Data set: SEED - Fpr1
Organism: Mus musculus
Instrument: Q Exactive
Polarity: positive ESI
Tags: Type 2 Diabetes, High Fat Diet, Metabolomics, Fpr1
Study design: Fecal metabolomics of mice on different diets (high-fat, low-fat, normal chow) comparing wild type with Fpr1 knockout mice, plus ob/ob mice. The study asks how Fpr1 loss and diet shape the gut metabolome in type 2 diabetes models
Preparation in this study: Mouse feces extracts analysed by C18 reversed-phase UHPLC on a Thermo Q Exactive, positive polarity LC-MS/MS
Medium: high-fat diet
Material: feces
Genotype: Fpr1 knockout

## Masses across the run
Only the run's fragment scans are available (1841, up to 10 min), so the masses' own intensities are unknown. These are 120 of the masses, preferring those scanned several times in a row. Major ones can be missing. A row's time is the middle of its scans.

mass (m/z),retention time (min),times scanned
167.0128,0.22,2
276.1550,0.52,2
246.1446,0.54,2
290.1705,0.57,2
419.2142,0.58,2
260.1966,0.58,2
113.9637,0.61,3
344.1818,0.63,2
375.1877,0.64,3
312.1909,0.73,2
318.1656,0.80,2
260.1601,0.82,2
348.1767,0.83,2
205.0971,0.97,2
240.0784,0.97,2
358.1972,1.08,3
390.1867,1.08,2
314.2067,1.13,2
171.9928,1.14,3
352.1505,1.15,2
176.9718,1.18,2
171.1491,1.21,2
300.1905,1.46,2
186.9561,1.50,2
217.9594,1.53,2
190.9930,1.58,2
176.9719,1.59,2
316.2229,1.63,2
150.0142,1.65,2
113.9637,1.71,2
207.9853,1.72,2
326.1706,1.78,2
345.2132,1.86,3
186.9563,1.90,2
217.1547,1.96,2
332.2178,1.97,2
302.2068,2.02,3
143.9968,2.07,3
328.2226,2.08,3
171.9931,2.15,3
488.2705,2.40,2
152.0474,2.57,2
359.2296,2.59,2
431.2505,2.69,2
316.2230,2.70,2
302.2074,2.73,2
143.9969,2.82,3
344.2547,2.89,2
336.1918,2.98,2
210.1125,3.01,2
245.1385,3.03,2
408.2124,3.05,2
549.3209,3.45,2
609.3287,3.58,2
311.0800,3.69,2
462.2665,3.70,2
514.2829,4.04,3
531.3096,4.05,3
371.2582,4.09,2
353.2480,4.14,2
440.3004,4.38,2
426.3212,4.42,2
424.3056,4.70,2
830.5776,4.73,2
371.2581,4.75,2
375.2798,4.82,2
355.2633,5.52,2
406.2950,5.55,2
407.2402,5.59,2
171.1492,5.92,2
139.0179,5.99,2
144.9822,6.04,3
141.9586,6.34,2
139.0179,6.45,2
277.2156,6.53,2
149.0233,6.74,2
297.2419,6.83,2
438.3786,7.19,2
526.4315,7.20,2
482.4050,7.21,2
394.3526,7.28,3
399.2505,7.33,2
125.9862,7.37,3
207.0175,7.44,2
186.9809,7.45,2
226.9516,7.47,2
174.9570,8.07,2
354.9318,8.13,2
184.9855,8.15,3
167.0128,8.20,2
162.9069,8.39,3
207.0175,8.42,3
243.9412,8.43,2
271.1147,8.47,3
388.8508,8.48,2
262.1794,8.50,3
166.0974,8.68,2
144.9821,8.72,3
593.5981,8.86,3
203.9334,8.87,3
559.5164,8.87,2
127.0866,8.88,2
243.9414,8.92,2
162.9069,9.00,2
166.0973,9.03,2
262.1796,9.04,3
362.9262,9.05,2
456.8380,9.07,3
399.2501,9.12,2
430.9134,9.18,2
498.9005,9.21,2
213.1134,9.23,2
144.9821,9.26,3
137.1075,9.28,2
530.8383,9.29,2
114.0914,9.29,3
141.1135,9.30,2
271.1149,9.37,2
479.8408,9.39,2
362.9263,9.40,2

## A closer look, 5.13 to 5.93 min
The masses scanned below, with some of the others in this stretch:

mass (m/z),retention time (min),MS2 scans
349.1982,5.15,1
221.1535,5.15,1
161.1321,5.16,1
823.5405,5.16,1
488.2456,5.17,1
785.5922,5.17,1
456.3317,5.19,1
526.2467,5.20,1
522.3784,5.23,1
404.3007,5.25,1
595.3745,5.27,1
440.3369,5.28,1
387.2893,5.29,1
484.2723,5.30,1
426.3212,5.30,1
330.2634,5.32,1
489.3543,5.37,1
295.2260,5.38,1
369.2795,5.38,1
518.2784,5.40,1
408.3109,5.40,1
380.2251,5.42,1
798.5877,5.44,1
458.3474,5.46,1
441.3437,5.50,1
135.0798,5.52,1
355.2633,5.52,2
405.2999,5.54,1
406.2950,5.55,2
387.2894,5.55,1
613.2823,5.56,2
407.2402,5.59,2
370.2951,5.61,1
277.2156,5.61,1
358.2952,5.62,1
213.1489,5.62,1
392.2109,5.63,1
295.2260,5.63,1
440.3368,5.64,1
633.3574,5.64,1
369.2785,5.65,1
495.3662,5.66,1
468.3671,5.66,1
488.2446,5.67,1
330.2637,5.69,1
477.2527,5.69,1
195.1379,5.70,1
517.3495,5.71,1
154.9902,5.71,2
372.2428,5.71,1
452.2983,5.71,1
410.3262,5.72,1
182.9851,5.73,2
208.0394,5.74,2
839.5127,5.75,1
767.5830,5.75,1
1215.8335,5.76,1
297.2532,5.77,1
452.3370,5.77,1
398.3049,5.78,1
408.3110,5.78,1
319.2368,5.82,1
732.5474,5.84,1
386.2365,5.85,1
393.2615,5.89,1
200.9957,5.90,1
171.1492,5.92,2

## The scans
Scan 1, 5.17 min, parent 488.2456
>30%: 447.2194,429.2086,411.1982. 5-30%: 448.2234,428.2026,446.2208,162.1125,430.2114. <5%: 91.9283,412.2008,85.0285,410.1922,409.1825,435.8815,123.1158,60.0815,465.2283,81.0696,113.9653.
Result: Candidate ion formulas, none certain: C27H38NO5S+, score 0.16. Fragments with one fitting formula: 162.1125 C7H16NO3+.

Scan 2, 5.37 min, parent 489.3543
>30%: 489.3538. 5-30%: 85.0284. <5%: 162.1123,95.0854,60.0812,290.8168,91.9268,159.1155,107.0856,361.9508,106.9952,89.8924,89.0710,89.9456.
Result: Candidate ion formulas, none certain: C25H49N2O7+, score 0.12. Fragments with one fitting formula: 162.1123 C7H16NO3+, 107.0856 C8H11+, 95.0854 C7H11+, 89.0710 C3H9N2O+, 85.0284 C4H5O2+, 60.0812 C3H10N+. Possible markers: 85.0284 (the acylcarnitine marker).

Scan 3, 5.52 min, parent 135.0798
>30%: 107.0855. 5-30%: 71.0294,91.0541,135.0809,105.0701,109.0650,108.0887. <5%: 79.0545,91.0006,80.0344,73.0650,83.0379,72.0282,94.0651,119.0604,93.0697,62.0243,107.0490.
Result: C9H11O+; most likely C9H10O as [M+H]+. No structure assigned. (p = 0.87).
Candidates for C9H10O [M+H]+, with the chance of each:
- 0.15 3,4-Dimethylbenzaldehyde, Cc1ccc(C=O)cc1C
- 0.07 2,4-Dimethylbenzaldehyde, Cc1ccc(C=O)c(C)c1
- 0.04 3,5-Dimethylbenzaldehyde, Cc1cc(C)cc(C=O)c1
- 0.74 other
Peak assignments:
- 135.0809 = precursor
- 109.0650 = C7H9O+ (loss of C2H2)
- 107.0855 = C8H11+ (loss of CO)
- 105.0701 = C8H9+ (loss of CH2O)
- 91.0541 = C7H7+ (loss of C2H4O)
- 79.0545 = C6H7+ (loss of C3H4O)

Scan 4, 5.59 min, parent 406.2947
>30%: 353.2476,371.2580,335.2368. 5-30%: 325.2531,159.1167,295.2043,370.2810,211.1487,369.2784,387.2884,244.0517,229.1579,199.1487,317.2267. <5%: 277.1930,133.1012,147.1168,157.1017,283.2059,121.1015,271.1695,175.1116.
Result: [M+NH4]+ of C24H36O4; a weak lead is 3,12-Diketocholanic acid, CC(CCC(=O)O)C1CCC2C3CCC4CC(=O)CCC4(C)C3CC(=O)C12C or something close to it. (p = 0.51). Class: Steroids and steroid derivatives.
Candidates for C24H36O4 [M+NH4]+, with the chance of each:
- 0.42 3,12-Diketocholanic acid, CC(CCC(=O)O)C1CCC2C3CCC4CC(=O)CCC4(C)C3CC(=O)C12C
- 0.11 3,7-Diketocholanic acid, CC(CCC(=O)O)C1CCC2C3C(=O)CC4CC(=O)CCC4(C)C3CCC12C
- 0.05 3,6-Diketocholanic acid, CC(CCC(=O)O)C1CCC2C3CC(=O)C4CC(=O)CCC4(C)C3CCC12C
- 0.05 3beta-Hydroxy-19-oxochol-5-en-24-oic Acid, CC(CCC(=O)O)C1CCC2C3CC=C4CC(O)CCC4(C=O)C3CCC12C
- 0.04 7,12-Dioxo-5beta-cholan-24-oic acid, CC(CCC(=O)O)C1CCC2C3C(=O)CC4CCCCC4(C)C3CC(=O)C12C
- 0.33 other
Peak assignments:
- 371.2580 = C24H35O3+ (loss of H2O + NH3)
- 353.2476 = C24H33O2+ (loss of 2 H2O + NH3)
- 335.2368 = C24H31O+
- 325.2531 = C23H33O+
- 317.2267 = C24H29+
- 229.1579 = C16H21O+
- 211.1487 = C16H19+
- 199.1487 = C15H19+
- 175.1116 = C12H15O+
- 159.1167 = C12H15+
- 157.1017 = C12H13+
- 147.1168 = C11H15+
- 133.1012 = C10H13+
- 121.1015 = C9H13+

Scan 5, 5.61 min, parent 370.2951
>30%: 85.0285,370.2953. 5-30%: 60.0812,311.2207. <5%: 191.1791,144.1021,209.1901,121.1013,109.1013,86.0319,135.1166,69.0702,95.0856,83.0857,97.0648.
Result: C21H40NO4+; most likely C21H40NO4 as [M]+. No structure assigned. (p = 0.89). Class: Fatty Acyls.
Peak assignments:
- 370.2953 = precursor
- 311.2207 = C18H31O4+ (loss of C3H9N)
- 85.0285 = C4H5O2+
- 60.0812 = C3H10N+

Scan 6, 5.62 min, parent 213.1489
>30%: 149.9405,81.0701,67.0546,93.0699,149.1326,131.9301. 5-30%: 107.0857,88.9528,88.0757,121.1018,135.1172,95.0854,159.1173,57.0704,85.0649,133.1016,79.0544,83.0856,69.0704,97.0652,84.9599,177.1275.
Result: The ion is C12H21O3+. (p = 1.00).
Peak assignments:
- 177.1275 = C12H17O+ (loss of 2 H2O)
- 159.1173 = C12H15+ (loss of 3 H2O)
- 149.1326 = C11H17+ (loss of CH2O2 + H2O)
- 135.1172 = C10H15+ (loss of C2H6O3)
- 133.1016 = C10H13+
- 121.1018 = C9H13+ (loss of C3H8O3)
- 107.0857 = C8H11+
- 97.0652 = C6H9O+
- 95.0854 = C7H11+
- 93.0699 = C7H9+
- 85.0649 = C5H9O+
- 83.0856 = C6H11+
- 81.0701 = C6H9+
- 79.0544 = C6H7+
- 69.0704 = C5H9+
- 67.0546 = C5H7+
- 57.0704 = C4H9+

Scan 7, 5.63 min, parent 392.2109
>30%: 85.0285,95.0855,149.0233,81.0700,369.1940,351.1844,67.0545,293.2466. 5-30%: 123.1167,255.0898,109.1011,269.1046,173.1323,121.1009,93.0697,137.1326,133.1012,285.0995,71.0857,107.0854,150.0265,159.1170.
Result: Candidate ion formulas, none certain: C18H34NO6S+, score 0.09. Fragments with one fitting formula: 173.1323 C13H17+, 159.1170 C12H15+, 137.1326 C10H17+, 133.1012 C10H13+, 123.1167 C9H15+, 121.1009 C9H13+, 109.1011 C8H13+, 107.0854 C8H11+, 95.0855 C7H11+, 93.0697 C7H9+, 85.0285 C4H5O2+, 81.0700 C6H9+, 71.0857 C5H11+, 67.0545 C5H7+.

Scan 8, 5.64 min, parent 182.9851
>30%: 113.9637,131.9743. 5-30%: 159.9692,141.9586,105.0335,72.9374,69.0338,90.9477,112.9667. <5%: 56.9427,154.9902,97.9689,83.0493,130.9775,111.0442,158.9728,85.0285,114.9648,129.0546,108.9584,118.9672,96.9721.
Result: Reads as inorganic or metal-containing ion. (p = 0.80)

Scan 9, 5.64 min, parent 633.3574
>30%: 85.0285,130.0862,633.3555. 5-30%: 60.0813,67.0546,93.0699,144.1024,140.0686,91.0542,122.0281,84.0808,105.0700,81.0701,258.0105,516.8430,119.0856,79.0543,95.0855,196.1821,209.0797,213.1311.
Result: Fragments with one fitting formula: 144.1024 C7H14NO2+, 130.0862 C6H12NO2+, 119.0856 C9H11+, 105.0700 C8H9+, 95.0855 C7H11+, 93.0699 C7H9+, 91.0542 C7H7+, 85.0285 C4H5O2+, 84.0808 C5H10N+, 81.0701 C6H9+, 79.0543 C6H7+, 67.0546 C5H7+, 60.0813 C3H10N+. Possible markers: 85.0285 (the acylcarnitine marker).

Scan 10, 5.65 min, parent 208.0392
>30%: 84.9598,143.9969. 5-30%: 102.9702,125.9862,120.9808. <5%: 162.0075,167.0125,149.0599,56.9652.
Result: Reads as calcium adduct ion (CaC7H10N3O2+). (p = 0.80)

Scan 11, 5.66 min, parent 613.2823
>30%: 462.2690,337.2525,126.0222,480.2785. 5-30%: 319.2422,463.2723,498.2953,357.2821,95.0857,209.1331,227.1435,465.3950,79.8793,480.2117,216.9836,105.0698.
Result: [M+NH4]+ of C26H45NO10S2; a weak lead is 3-Sulfocholyltaurine, CC(CCC(=O)NCCS(=O)(=O)O)C1CCC2C3C(O)CC4CC(OS(=O)(=O)O)CCC4(C)C3CC(O)C12C or something close to it. (p = 0.52). Class: Steroids and steroid derivatives.
Candidates for C26H45NO10S2 [M+NH4]+, with the chance of each:
- 0.28 3-Sulfocholyltaurine, CC(CCC(=O)NCCS(=O)(=O)O)C1CCC2C3C(O)CC4CC(OS(=O)(=O)O)CCC4(C)C3CC(O)C12C
- 0.14 CC(CCC(=O)NCCS(=O)(=O)O)C1CCC2C3C(OS(=O)(=O)O)CC4CC(O)CCC4(C)C3CC(O)C12C
- 0.03 CC(CCC(=O)NCCS(=O)(=O)O)C1CCC2C3C(O)CC4CC(O)CCC4(C)C3CC(OS(=O)(=O)O)C12C (in silico)
- 0.55 other
Peak assignments:
- 462.2690 = C22H40NO9+
- 357.2821 = C21H41O2S+
- 227.1435 = C16H19O+
- 216.9836 = C4H9O6S2+
- 209.1331 = C16H17+
- 126.0222 = C2H8NO3S+
- 105.0698 = C8H9+
- 95.0857 = C7H11+

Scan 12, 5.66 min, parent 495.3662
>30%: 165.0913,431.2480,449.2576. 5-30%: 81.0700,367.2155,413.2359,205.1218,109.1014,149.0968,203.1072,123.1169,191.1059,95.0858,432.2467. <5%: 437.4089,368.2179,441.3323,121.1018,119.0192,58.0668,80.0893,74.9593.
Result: Ion formula probably C29H51O6+. A better scan would help confirm this. (p = 0.50).
Peak assignments:
- 205.1218 = C13H17O2+
- 203.1072 = C13H15O2+
- 191.1059 = C12H15O2+
- 165.0913 = C10H13O2+
- 149.0968 = C10H13O+
- 123.1169 = C9H15+
- 121.1018 = C9H13+
- 109.1014 = C8H13+
- 95.0858 = C7H11+
- 81.0700 = C6H9+

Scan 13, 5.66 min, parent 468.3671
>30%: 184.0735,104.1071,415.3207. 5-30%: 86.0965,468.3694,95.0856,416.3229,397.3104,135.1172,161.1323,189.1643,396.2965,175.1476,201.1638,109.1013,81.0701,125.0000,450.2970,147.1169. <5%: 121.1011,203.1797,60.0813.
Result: Fragments with one fitting formula: 161.1323 C12H17+, 147.1169 C11H15+, 135.1172 C10H15+, 109.1013 C8H13+, 104.1071 C5H14NO+, 95.0856 C7H11+, 86.0965 C5H12N+, 81.0701 C6H9+. Possible markers: 104.1071 (choline).

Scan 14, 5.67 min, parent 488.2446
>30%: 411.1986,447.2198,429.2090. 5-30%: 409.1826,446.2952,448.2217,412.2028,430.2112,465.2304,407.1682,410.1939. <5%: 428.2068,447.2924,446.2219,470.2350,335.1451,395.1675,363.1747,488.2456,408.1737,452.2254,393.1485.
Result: Unknown.

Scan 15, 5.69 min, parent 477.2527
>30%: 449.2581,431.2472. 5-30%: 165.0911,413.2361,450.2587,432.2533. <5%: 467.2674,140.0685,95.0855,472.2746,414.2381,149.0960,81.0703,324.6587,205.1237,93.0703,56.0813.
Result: Candidate ion formulas, none certain: C24H37N4O4S+, score 0.44. Precursor loses CO to 449.2581, CH2O2 to 431.2472, CH2O2 + H2O to 413.2361.

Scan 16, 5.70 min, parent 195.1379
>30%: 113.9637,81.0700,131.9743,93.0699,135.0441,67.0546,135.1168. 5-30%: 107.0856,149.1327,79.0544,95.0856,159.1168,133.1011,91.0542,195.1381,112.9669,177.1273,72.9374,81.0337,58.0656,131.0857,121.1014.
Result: The ion is C12H19O2+. (p = 1.00).
Peak assignments:
- 195.1381 = precursor
- 177.1273 = C12H17O+ (loss of H2O)
- 159.1168 = C12H15+ (loss of 2 H2O)
- 149.1327 = C11H17+ (loss of CH2O2)
- 135.1168 = C10H15+ (loss of C2H4O2)
- 133.1011 = C10H13+ (loss of C2H6O2)
- 131.0857 = C10H11+
- 121.1014 = C9H13+ (loss of C3H6O2)
- 107.0856 = C8H11+ (loss of C4H8O2)
- 95.0856 = C7H11+
- 93.0699 = C7H9+
- 91.0542 = C7H7+
- 81.0700 = C6H9+
- 81.0337 = C5H5O+
- 79.0544 = C6H7+
- 67.0546 = C5H7+

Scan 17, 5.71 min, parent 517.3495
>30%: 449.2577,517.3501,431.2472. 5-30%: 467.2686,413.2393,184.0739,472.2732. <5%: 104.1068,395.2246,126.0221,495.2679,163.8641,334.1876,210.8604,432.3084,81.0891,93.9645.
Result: Ion formula probably C29H50NaO6+. A better scan would help confirm this. Much of the strong signal is not assigned to this ion.

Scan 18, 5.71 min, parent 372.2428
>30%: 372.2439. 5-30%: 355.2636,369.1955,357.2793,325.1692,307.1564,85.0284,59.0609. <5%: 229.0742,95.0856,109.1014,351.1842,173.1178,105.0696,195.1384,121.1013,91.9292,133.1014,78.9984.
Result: Fragments with one fitting formula: 133.1014 C10H13+, 121.1013 C9H13+, 109.1014 C8H13+, 105.0696 C8H9+, 95.0856 C7H11+, 85.0284 C4H5O2+, 59.0609 C2H7N2+.

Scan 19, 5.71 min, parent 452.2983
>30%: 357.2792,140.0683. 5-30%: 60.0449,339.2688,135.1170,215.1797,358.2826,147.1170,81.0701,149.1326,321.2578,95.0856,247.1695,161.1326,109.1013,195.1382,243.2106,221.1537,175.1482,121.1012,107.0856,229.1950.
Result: Fragments with one fitting formula: 161.1326 C12H17+, 149.1326 C11H17+, 147.1170 C11H15+, 135.1170 C10H15+, 121.1012 C9H13+, 109.1013 C8H13+, 107.0856 C8H11+, 95.0856 C7H11+, 81.0701 C6H9+, 60.0449 C2H6NO+.

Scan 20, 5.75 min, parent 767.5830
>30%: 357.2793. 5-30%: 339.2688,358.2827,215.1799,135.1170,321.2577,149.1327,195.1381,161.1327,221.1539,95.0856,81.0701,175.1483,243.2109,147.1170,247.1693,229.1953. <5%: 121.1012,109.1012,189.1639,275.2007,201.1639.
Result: [M+H]+ of C48H78O7; a weak lead is CC(CCC(=O)OC1CCC2(C)C(CCC3C2CC(O)C2(C)C(C(C)CCC(=O)O)CCC32)C1)C1CCC2C3CCC4CC(O)CCC4(C)C3CC(O)C12C or something close to it. (p = 0.51).
Peak assignments:
- 357.2793 = C24H37O2+
- 339.2688 = C24H35O+
- 321.2577 = C24H33+
- 275.2007 = C18H27O2+
- 247.1693 = C16H23O2+
- 243.2109 = C18H27+
- 229.1953 = C17H25+
- 221.1539 = C14H21O2+
- 215.1799 = C16H23+
- 201.1639 = C15H21+
- 195.1381 = C12H19O2+
- 189.1639 = C14H21+
- 175.1483 = C13H19+
- 161.1327 = C12H17+
- 149.1327 = C11H17+
- 147.1170 = C11H15+
- 135.1170 = C10H15+
- 121.1012 = C9H13+
- 109.1012 = C8H13+
- 95.0856 = C7H11+
- 81.0701 = C6H9+

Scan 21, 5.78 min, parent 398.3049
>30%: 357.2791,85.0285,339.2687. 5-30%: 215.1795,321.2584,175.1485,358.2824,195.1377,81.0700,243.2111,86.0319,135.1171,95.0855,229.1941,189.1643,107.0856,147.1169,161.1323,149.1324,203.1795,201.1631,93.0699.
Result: Ion formula probably C26H40NO2+. (p = 0.65).
Candidates for C26H43NO4 [M+H-2H2O]+, with the chance of each:
- 0.10 CC(=O)NC1CC2CC(O)CCC2(C)C2CCC3(C)C(C(C)CCC(=O)O)CCC3C12
- 0.07 CC(=O)NC1CCC2(C)C(C1)CC(O)C1C2CCC2(C)C(C(C)CCC(=O)O)CCC12 (in silico)
- 0.83 other
Peak assignments:
- 357.2791 = C24H37O2+ (loss of C2H3N)
- 339.2687 = C24H35O+ (loss of C2H5NO)
- 321.2584 = C24H33+ (loss of C2H7NO2)
- 243.2111 = C18H27+
- 215.1795 = C16H23+
- 203.1795 = C15H23+
- 201.1631 = C15H21+
- 195.1377 = C12H19O2+
- 189.1643 = C14H21+
- 175.1485 = C13H19+
- 161.1323 = C12H17+
- 149.1324 = C11H17+
- 147.1169 = C11H15+
- 135.1171 = C10H15+
- 107.0856 = C8H11+
- 95.0855 = C7H11+
- 93.0699 = C7H9+
- 85.0285 = C4H5O2+
- 81.0700 = C6H9+

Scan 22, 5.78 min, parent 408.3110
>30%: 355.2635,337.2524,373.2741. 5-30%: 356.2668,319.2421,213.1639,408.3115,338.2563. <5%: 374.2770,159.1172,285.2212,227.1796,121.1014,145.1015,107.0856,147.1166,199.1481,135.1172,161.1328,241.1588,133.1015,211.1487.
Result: [M+NH4]+ of C24H38O4; a weak lead is 7alpha-hydroxy-3-oxo-5beta-cholan-24-oate, CC(CCC(=O)O)C1CCC2C3C(O)CC4CC(=O)CCC4(C)C3CCC12C or something close to it. (p = 0.68).
Peak assignments:
- 408.3115 = precursor
- 373.2741 = C24H37O3+ (loss of H2O + NH3)
- 355.2635 = C24H35O2+ (loss of 2 H2O + NH3)
- 337.2524 = C24H33O+
- 319.2421 = C24H31+
- 213.1639 = C16H21+
- 159.1172 = C12H15+

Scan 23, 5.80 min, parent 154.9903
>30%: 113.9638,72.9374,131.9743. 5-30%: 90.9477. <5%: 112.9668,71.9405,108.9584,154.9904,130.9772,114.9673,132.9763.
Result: Reads as inorganic or metal-containing ion. (p = 0.80)

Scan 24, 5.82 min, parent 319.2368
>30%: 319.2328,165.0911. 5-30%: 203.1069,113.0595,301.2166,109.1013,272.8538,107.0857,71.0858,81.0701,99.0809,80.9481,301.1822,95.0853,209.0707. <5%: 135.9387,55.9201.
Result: Candidate ion formulas, none certain: C19H31N2O2+, score 0.28. Fragments with one fitting formula: 113.0595 C6H9O2+, 109.1013 C8H13+, 107.0857 C8H11+, 99.0809 C6H11O+, 95.0853 C7H11+, 81.0701 C6H9+, 71.0858 C5H11+.

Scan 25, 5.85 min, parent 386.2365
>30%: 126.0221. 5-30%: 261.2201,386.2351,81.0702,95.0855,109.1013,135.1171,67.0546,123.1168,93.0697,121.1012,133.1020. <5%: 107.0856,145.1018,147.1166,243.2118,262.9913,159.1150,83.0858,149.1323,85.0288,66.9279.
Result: A weak lead: FA 18:3 amide of taurine, C20H35NO4S, [M+H]+. (p = 0.79).
Peak assignments:
- 386.2351 = precursor
- 145.1018 = C11H13+
- 135.1171 = C10H15+
- 133.1020 = C10H13+
- 126.0221 = C2H8NO3S+
- 123.1168 = C9H15+
- 121.1012 = C9H13+
- 109.1013 = C8H13+
- 107.0856 = C8H11+
- 95.0855 = C7H11+
- 93.0697 = C7H9+
- 81.0702 = C6H9+
- 67.0546 = C5H7+

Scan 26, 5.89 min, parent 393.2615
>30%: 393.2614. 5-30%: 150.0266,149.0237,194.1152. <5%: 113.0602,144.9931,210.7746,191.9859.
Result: Ion formula probably C21H38NaO5+. Another ion of the same compound would help confirm this.

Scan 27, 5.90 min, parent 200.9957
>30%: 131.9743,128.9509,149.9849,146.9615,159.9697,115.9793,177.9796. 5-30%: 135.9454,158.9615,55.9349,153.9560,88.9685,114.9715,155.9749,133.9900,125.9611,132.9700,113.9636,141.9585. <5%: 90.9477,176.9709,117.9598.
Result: Reads as inorganic or metal-containing ion. (p = 0.80)

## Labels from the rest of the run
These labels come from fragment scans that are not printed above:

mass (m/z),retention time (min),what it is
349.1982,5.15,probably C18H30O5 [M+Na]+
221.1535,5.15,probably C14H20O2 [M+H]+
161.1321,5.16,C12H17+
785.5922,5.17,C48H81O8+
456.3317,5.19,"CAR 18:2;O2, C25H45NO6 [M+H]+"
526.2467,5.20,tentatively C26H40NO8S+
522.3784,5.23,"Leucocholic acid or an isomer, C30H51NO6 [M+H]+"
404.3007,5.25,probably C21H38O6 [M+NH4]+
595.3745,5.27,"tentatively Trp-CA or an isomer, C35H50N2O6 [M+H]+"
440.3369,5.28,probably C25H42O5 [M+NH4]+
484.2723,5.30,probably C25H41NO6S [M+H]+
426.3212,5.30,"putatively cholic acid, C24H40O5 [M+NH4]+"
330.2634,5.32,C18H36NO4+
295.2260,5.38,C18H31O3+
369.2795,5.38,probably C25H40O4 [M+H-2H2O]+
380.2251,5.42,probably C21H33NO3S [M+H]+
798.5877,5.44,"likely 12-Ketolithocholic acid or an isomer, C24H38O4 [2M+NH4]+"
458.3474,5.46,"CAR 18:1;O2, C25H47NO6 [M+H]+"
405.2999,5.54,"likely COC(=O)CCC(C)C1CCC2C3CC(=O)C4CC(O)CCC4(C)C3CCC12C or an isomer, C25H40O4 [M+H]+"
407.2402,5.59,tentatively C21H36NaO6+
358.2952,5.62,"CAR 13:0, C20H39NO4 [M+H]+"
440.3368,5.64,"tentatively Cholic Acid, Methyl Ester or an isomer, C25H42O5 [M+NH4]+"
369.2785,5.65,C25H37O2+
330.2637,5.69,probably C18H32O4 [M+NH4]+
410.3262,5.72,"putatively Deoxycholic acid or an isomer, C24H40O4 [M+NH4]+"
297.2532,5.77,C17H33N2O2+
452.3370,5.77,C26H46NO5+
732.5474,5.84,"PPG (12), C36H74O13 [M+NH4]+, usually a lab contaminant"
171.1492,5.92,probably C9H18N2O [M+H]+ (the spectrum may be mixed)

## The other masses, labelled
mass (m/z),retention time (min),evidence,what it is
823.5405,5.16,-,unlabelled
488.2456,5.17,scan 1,unlabelled
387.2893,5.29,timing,probably [M+H-2H2O]+ of the molecule that gives 440.3369 (C25H42O5)
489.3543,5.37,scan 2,unlabelled
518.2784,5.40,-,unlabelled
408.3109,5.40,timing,probably [M+NH4]+ of the molecule that gives 798.5877 (likely 12-Ketolithocholic acid or an isomer)
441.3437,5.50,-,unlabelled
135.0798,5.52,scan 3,probably C9H10O [M+H]+
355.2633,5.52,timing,probably [M+H-2H2O]+ of the molecule that gives 798.5877 (likely 12-Ketolithocholic acid or an isomer)
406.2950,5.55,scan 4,"tentatively 3,12-Diketocholanic acid or an isomer, C24H36O4 [M+NH4]+"
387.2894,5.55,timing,probably [M+H-H2O]+ of the molecule that gives 405.2999 (C25H40O4)
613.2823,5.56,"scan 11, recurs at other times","tentatively 3-Sulfocholyltaurine or an isomer, C26H45NO10S2 [M+NH4]+ (perhaps background, or a peak's tail)"
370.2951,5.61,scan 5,probably C21H40NO4 [M]+
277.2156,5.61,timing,probably [M+H-2H2O]+ of the molecule that gives 330.2637 (C18H32O4)
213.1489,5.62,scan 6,C12H21O3+
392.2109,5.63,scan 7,unlabelled
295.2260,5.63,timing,probably [M+H-H2O]+ of the molecule that gives 330.2637 (C18H32O4)
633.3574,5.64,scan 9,unlabelled
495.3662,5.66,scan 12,tentatively C29H51O6+
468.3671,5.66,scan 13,unlabelled
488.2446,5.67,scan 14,unlabelled
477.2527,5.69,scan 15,unlabelled
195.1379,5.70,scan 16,C12H19O2+
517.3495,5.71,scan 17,tentatively C29H50NaO6+ (the spectrum may be mixed)
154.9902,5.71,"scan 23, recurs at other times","probably an inorganic or metal-containing ion (perhaps background, or a peak's tail)"
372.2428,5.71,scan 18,unlabelled
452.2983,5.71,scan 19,unlabelled
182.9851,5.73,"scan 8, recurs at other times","probably an inorganic or metal-containing ion (perhaps background, or a peak's tail)"
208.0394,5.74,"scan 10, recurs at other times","probably a calcium adduct ion (perhaps background, or a peak's tail)"
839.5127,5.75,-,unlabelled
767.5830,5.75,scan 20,"tentatively CC(CCC(=O)OC1CCC2(C)C(CCC3C2CC(O)C2(C)C(C(C)CCC(=O)O)CCC32)C1)C1CCC2C3CCC4CC(O)CCC4(C)C3CC(O)C12C or an isomer, C48H78O7 [M+H]+"
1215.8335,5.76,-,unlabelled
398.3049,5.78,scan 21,tentatively C26H40NO2+
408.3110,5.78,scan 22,"tentatively 7alpha-hydroxy-3-oxo-5beta-cholan-24-oate or an isomer, C24H38O4 [M+NH4]+"
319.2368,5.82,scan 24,unlabelled
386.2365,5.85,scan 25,"tentatively FA 18:3 amide of taurine, C20H35NO4S [M+H]+"
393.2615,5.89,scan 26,tentatively C21H38NaO5+
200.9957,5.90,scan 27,probably an inorganic or metal-containing ion

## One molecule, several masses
- At 5.28 min, 2 masses probably come from one molecule, C25H42O5: 440.3369 [M+NH4]+ and 387.2893 [M+H-2H2O]+.
- At 5.44 min, 3 masses probably come from one molecule, likely 12-Ketolithocholic acid or an isomer (C24H38O4): 798.5877 [2M+NH4]+, 408.3109 [M+NH4]+ and 355.2633 [M+H-2H2O]+.
- At 5.54 min, 2 masses probably come from one molecule, likely COC(=O)CCC(C)C1CCC2C3CC(=O)C4CC(O)CCC4(C)C3CCC12C or an isomer (C25H40O4): 405.2999 [M+H]+ and 387.2894 [M+H-H2O]+.
- At 5.69 min, 3 masses probably come from one molecule, C18H32O4: 330.2637 [M+NH4]+, 295.2260 [M+H-H2O]+ and 277.2156 [M+H-2H2O]+.